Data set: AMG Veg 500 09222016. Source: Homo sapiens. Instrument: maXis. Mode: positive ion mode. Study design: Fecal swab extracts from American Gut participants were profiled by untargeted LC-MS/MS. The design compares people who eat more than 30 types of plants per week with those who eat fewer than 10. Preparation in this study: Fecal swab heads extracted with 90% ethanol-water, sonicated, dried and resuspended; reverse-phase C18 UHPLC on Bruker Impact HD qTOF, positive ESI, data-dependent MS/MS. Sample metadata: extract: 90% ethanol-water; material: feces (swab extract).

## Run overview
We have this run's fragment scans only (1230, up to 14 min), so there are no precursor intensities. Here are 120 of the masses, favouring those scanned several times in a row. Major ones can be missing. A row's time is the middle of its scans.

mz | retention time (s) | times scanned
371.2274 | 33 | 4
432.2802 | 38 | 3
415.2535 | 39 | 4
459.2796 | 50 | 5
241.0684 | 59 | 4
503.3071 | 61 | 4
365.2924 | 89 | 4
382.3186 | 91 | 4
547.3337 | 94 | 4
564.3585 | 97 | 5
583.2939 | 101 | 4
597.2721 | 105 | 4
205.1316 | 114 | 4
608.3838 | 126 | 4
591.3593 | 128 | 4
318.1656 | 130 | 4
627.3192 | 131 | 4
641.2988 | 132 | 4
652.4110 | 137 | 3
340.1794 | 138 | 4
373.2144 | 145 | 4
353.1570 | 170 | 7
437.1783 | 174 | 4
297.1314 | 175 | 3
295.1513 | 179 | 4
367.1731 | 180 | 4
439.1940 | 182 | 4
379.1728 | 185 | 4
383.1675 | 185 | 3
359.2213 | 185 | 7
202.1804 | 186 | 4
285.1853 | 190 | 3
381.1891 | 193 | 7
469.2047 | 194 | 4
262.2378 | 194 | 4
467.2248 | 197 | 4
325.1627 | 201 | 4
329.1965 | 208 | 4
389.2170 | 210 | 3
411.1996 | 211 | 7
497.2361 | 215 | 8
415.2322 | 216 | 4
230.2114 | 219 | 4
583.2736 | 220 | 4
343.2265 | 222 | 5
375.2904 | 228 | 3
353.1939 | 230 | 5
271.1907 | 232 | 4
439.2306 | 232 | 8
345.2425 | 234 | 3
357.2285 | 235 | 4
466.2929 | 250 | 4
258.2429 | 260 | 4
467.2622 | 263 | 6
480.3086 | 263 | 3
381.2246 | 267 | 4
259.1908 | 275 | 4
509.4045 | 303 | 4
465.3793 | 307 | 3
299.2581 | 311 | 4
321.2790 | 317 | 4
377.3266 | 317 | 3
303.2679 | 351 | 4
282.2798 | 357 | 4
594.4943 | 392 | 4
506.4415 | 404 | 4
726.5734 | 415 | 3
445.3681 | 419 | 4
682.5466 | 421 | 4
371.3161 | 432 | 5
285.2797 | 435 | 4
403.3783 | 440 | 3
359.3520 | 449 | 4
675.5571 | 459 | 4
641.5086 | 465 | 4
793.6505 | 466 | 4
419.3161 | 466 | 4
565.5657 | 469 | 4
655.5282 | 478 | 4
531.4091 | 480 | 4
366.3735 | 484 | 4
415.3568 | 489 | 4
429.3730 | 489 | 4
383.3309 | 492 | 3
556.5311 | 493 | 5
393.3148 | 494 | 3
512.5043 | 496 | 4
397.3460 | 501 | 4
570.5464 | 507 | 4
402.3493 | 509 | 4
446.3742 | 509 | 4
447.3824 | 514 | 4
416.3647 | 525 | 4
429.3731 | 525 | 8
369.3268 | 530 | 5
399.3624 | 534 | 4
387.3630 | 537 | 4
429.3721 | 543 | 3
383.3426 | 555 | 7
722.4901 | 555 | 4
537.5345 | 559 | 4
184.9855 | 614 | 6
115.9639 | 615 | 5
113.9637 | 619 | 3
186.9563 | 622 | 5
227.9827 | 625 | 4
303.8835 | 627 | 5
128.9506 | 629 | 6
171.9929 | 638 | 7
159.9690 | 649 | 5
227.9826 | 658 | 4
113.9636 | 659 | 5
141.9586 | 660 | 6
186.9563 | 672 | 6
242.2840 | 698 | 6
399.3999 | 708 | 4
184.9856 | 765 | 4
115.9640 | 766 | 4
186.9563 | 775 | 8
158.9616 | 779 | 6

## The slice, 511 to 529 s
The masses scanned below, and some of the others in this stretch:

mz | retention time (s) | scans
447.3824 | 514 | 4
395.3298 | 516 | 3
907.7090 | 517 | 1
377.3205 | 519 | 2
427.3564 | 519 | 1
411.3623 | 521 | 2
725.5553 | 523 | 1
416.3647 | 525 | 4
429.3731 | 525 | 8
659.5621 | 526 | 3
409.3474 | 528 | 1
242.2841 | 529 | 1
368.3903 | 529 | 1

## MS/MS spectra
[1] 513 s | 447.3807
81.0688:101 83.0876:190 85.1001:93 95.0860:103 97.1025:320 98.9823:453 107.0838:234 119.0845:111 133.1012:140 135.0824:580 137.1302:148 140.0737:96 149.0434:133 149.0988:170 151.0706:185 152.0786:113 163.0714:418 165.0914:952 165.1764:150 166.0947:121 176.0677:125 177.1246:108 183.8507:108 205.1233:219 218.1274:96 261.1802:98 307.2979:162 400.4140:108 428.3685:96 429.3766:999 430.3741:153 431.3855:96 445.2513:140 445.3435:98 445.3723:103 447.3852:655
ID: By mass alone: 133.1012 C10H13+, 95.0860 C7H11+.

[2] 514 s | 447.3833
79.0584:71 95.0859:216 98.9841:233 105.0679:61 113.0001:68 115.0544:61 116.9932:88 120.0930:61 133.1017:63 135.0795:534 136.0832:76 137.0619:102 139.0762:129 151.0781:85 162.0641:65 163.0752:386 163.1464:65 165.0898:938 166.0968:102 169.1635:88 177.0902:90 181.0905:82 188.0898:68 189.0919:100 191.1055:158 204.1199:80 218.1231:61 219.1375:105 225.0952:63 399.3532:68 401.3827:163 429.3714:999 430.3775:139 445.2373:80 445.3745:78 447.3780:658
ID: Neutral losses: H2O to 429.3714. By mass alone: 166.0968 C8H12N3O+, 139.0762 C8H11O2+, 133.1017 C10H13+, 115.0544 C9H7+, 95.0859 C7H11+.

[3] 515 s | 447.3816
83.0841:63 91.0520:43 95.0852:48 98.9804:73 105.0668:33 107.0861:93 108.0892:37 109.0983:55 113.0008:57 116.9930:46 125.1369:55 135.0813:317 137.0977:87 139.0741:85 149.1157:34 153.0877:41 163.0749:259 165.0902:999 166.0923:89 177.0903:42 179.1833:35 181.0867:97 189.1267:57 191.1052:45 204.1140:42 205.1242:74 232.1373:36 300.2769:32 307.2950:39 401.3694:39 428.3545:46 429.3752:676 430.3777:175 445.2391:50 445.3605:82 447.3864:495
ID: Ion C29H51O3+, likely [M+H]+ of C29H50O3; structure open.
Peak formulas, by exact mass:
  m/z 95.0852 C7H11+
  m/z 107.0861 C8H11+
  m/z 135.0813 C9H11O+
  m/z 163.0749 C10H11O2+
  m/z 165.0902 C10H13O2+
  m/z 177.0903 C11H13O2+
  m/z 181.0867 C10H13O3+
  m/z 189.1267 C13H17O+
  m/z 429.3752 C29H49O2+ loss of H2O
  m/z 447.3864 C29H51O3+ precursor
Chance of each structure for C29H50O3 [M+H]+:
  0.50 Tocopherylquinone, CC1=C(C)C(=O)C(CCC(C)(O)CCCC(C)CCCC(C)CCCC(C)C)=C(C)C1=O
  0.06 CC1=C(C)C(=O)C2(CCC(C)CCCC(C)CCCC(C)CCCC(C)C)OC2(C)C1=O
  0.06 CC1=C(C)C2=C(CCC(C)(CCCC(C)CCCC(C)CCCC(C)C)O2)C(C)(O)C1=O
  0.05 Cc1c(O)c(C)c2c(c1CO)OC(C)(CCCC(C)CCCC(C)CCCC(C)C)CC2
  0.04 CC1=C(C)C(C)(O)C(=O)C2=C1OC(C)(CCCC(C)CCCC(C)CCCC(C)C)CC2
  0.29 other

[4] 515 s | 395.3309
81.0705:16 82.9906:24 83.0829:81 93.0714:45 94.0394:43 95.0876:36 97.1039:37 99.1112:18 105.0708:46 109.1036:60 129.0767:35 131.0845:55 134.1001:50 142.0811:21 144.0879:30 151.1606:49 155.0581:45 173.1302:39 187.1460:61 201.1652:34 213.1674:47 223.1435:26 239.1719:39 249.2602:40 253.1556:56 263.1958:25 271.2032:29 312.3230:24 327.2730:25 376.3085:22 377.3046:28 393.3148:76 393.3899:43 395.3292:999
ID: Tentative composition C28H43O+. This scan alone may not settle the call.

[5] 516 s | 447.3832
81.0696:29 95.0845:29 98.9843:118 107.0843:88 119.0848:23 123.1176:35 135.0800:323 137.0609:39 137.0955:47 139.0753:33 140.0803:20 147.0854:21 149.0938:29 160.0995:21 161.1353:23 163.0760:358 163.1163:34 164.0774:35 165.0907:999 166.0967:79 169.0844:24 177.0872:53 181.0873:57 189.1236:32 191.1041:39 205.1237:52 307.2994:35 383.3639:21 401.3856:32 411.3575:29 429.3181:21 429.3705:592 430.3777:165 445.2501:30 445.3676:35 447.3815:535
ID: Ion C29H51O3+, likely [M+H]+ of C29H50O3; structure open.
Peak formulas, by exact mass:
  m/z 135.0800 C9H11O+
  m/z 137.0955 C9H13O+
  m/z 163.0760 C10H11O2+
  m/z 165.0907 C10H13O2+
  m/z 429.3705 C29H49O2+ loss of H2O
  m/z 447.3815 C29H51O3+ precursor
Chance of each structure for C29H50O3 [M+H]+:
  0.50 Tocopherylquinone, CC1=C(C)C(=O)C(CCC(C)(O)CCCC(C)CCCC(C)CCCC(C)C)=C(C)C1=O
  0.06 CC1=C(C)C(=O)C2(CCC(C)CCCC(C)CCCC(C)CCCC(C)C)OC2(C)C1=O
  0.06 CC1=C(C)C2=C(CCC(C)(CCCC(C)CCCC(C)CCCC(C)C)O2)C(C)(O)C1=O
  0.05 Cc1c(O)c(C)c2c(c1CO)OC(C)(CCCC(C)CCCC(C)CCCC(C)C)CC2
  0.04 CC1=C(C)C(C)(O)C(=O)C2=C1OC(C)(CCCC(C)CCCC(C)CCCC(C)C)CC2
  0.29 other

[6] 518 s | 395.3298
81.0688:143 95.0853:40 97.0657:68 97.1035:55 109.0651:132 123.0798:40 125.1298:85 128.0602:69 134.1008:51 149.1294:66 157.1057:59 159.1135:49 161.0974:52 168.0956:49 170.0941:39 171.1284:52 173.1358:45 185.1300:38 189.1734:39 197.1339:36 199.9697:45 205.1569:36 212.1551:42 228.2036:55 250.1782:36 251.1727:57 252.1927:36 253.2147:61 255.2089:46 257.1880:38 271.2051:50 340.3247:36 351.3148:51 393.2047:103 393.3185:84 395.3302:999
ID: Tentative composition C28H43O+. This scan alone may not settle the call.

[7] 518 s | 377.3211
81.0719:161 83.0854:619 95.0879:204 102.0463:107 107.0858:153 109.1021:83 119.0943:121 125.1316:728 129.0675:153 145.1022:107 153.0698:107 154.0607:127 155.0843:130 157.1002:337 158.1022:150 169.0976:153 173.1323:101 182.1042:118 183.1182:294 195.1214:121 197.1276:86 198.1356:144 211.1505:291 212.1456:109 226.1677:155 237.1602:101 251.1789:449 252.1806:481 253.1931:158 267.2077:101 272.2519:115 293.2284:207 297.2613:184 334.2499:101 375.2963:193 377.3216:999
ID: Composition C28H41+; not identified further. This scan alone may not settle the call.

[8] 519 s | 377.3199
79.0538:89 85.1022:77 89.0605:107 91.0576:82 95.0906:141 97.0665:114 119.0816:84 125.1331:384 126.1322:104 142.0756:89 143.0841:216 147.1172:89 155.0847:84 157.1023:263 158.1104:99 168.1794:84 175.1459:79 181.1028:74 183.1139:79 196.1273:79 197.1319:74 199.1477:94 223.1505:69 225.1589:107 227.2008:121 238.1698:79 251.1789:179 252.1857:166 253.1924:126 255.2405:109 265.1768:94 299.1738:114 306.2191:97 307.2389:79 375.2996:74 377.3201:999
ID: Composition C28H41+; not identified further. This scan alone may not settle the call.

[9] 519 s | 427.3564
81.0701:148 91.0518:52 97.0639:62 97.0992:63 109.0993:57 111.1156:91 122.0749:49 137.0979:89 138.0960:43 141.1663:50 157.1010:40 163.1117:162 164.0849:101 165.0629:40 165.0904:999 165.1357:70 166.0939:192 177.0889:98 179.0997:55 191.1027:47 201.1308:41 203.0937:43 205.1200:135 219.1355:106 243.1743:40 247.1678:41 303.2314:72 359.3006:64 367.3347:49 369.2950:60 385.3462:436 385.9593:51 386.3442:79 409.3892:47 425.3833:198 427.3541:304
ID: Ion C29H47O2+, likely [M+H]+ of C29H46O2; structure open.
Peak formulas, by exact mass:
  m/z 81.0701 C6H9+
  m/z 97.0639 C6H9O+
  m/z 157.1010 C12H13+
  m/z 163.1117 C11H15O+
  m/z 165.0904 C10H13O2+
  m/z 243.1743 C17H23O+
  m/z 247.1678 C16H23O2+
  m/z 303.2314 C20H31O2+
  m/z 367.3347 C27H43+ loss of C2H4O2
  m/z 385.3462 C27H45O+ loss of C2H2O
  m/z 427.3541 C29H47O2+ precursor
Chance of each structure for C29H46O2 [M+H]+:
  0.21 CC(C)=CCCC(C)=CCCC(C)CCCC1(C)CCc2c(C)c(O)c(C)c(C)c2O1
  0.16 Cc1c(C)c2c(c(C)c1O)CCC(C)(CCCC(C)CC=CC(C)C=CCC(C)C)O2
  0.63 other

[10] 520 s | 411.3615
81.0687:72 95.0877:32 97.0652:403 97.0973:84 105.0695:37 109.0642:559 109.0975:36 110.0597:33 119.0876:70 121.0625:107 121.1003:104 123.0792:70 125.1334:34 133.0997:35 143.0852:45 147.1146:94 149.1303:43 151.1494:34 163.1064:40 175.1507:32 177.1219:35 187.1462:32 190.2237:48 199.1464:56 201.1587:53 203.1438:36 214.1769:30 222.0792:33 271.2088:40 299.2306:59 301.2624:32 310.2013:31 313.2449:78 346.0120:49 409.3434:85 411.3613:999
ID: Tentative composition C29H47O+.
Peak formulas, by exact mass:
  m/z 97.0652 C6H9O+
  m/z 105.0695 C8H9+
  m/z 109.0642 C7H9O+
  m/z 121.1003 C9H13+
  m/z 125.1334 C9H17+
  m/z 143.0852 C11H11+
  m/z 203.1438 C14H19O+
  m/z 411.3613 C29H47O+ precursor
Chance of each structure for C29H46O [M+H]+:
  0.10 Stigmasta-4,22-dien-3-one, CCC(C=CC(C)C1CCC2C3CCC4=CC(=O)CCC4(C)C3CCC12C)C(C)C
  0.06 CCC(=CCC(C)C)C(C)C1CCC2C3CCC4=CC(=O)CCC4(C)C3CCC12C
  0.06 C=C(CCC(C)C1CCC2C3CCC4=CC(=O)CCC4(C)C3CCC12C)C(C)(C)C
  0.06 C=C(C)C(C)(C)CCC(C)C1CCC2C3CCC4=CC(=O)CCC4(C)C3CCC12C
  0.72 other

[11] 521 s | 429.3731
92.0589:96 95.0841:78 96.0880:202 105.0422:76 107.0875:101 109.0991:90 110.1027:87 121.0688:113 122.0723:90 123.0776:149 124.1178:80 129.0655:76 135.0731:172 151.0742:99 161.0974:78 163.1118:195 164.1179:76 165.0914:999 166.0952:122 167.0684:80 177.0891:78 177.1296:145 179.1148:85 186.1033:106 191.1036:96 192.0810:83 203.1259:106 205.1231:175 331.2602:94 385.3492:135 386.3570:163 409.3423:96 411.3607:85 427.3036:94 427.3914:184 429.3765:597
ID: Formula candidates: C29H49O2+, score 0.51. Under C29H49O2+: fragment formulas: 411.3607 C29H47O+, 205.1231 C13H17O2+, 165.0914 C10H13O2+, 163.1118 C11H15O+.

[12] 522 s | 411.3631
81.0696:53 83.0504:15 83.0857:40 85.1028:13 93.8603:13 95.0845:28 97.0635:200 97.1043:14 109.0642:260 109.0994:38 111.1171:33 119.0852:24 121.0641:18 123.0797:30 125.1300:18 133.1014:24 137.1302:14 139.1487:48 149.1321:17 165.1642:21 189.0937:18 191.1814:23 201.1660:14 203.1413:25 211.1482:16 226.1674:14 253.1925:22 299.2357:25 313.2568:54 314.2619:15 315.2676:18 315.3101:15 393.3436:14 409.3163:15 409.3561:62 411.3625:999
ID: Tentative composition C29H47O+. This scan alone may not settle the call.
Peak formulas, by exact mass:
  m/z 81.0696 C6H9+
  m/z 83.0857 C6H11+
  m/z 95.0845 C7H11+
  m/z 109.0642 C7H9O+
  m/z 111.1171 C8H15+
  m/z 119.0852 C9H11+
  m/z 121.0641 C8H9O+
  m/z 123.0797 C8H11O+
  m/z 133.1014 C10H13+
  m/z 139.1487 C10H19+
  m/z 149.1321 C11H17+
  m/z 165.1642 C12H21+
  m/z 211.1482 C16H19+
  m/z 299.2357 C21H31O+
  m/z 315.2676 C22H35O+ loss of C7H12
Chance of each structure for C29H46O [M+H]+:
  0.11 Stigmasta-4,22-dien-3-one, CCC(C=CC(C)C1CCC2C3CCC4=CC(=O)CCC4(C)C3CCC12C)C(C)C
  0.09 C=C(C)C(C)(C)CCC(C)C1CCC2C3CCC4=CC(=O)CCC4(C)C3CCC12C
  0.08 C=C(CCC(C)C1CCC2C3CCC4=CC(=O)CCC4(C)C3CCC12C)C(C)(C)C
  0.05 CCC(=CCC(C)C)C(C)C1CCC2C3CCC4=CC(=O)CCC4(C)C3CCC12C
  0.04 Stigmasta-4,25-dien-3-one, C=C(C)C(CC)CCC(C)C1CCC2C3CCC4=CC(=O)CCC4(C)C3CCC12C
  0.63 other

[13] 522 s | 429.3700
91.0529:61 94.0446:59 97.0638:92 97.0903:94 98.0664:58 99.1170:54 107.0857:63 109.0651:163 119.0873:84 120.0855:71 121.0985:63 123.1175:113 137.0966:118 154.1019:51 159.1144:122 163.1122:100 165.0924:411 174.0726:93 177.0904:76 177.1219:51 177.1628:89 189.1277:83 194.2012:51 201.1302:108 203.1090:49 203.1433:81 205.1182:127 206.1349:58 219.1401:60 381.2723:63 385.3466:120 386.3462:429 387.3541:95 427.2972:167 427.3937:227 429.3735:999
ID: Composition C29H49O2+; not identified further. This scan alone may not settle the call.

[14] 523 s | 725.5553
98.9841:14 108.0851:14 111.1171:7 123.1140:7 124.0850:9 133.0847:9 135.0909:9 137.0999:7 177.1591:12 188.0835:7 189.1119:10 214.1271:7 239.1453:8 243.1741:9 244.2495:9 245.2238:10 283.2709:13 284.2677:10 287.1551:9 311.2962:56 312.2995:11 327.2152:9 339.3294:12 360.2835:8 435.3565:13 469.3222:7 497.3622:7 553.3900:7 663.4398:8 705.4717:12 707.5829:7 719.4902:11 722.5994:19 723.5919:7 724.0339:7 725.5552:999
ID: By mass alone: 135.0909 C8H11N2+, 111.1171 C8H15+.

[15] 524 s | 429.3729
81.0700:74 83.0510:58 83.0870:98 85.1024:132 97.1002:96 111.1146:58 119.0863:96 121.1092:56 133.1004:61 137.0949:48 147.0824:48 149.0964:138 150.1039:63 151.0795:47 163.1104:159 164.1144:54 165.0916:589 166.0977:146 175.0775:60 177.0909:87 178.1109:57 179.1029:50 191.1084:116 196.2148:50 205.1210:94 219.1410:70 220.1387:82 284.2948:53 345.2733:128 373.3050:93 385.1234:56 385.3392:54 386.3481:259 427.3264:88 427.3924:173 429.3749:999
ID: Composition C29H49O2+; not identified further.

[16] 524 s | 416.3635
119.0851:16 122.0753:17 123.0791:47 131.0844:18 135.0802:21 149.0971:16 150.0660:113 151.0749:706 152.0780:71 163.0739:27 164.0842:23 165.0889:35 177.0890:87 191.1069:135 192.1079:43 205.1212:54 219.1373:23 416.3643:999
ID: Formula candidates: C26H46N3O+, score 0.66. The first would be C26H45N3O as [M+H]+.

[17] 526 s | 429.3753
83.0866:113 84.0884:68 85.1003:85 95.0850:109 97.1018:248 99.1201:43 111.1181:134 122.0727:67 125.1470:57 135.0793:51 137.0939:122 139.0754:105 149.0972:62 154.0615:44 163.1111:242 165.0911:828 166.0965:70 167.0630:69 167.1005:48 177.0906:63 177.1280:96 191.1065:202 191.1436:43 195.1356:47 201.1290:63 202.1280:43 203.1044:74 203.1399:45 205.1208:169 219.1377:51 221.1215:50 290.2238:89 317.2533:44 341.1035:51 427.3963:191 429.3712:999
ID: Composition C29H49O2+; not identified further. This scan alone may not settle the call.
Peak formulas, by exact mass:
  m/z 85.1003 C6H13+
  m/z 95.0850 C7H11+
  m/z 97.1018 C7H13+
  m/z 139.0754 C8H11O2+
  m/z 163.1111 C11H15O+
  m/z 165.0911 C10H13O2+
  m/z 177.0906 C11H13O2+
  m/z 177.1280 C12H17O+
  m/z 191.1065 C12H15O2+
  m/z 191.1436 C13H19O+
  m/z 219.1377 C14H19O2+
  m/z 290.2238 C19H30O2+•
  m/z 429.3712 C29H49O2+ precursor

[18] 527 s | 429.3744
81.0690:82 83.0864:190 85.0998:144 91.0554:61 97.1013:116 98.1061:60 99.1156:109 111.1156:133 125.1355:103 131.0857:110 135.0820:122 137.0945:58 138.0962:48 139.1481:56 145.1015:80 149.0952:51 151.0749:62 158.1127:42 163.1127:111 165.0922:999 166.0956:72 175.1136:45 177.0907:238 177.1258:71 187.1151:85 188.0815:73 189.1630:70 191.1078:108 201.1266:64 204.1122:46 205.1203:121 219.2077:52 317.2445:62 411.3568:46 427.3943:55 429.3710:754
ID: Composition C29H49O2+; not identified further. This scan alone may not settle the call.

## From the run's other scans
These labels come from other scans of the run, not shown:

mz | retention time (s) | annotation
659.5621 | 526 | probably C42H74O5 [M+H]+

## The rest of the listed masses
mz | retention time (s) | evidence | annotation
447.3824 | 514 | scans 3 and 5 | probably C29H50O3 [M+H]+
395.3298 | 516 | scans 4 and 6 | tentatively C28H43O+
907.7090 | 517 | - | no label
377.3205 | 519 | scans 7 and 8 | probably C28H41+
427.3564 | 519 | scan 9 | probably C29H46O2 [M+H]+
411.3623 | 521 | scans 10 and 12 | tentatively C29H47O+
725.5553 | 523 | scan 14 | no label
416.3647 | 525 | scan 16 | no label
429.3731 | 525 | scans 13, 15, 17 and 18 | probably C29H49O2+
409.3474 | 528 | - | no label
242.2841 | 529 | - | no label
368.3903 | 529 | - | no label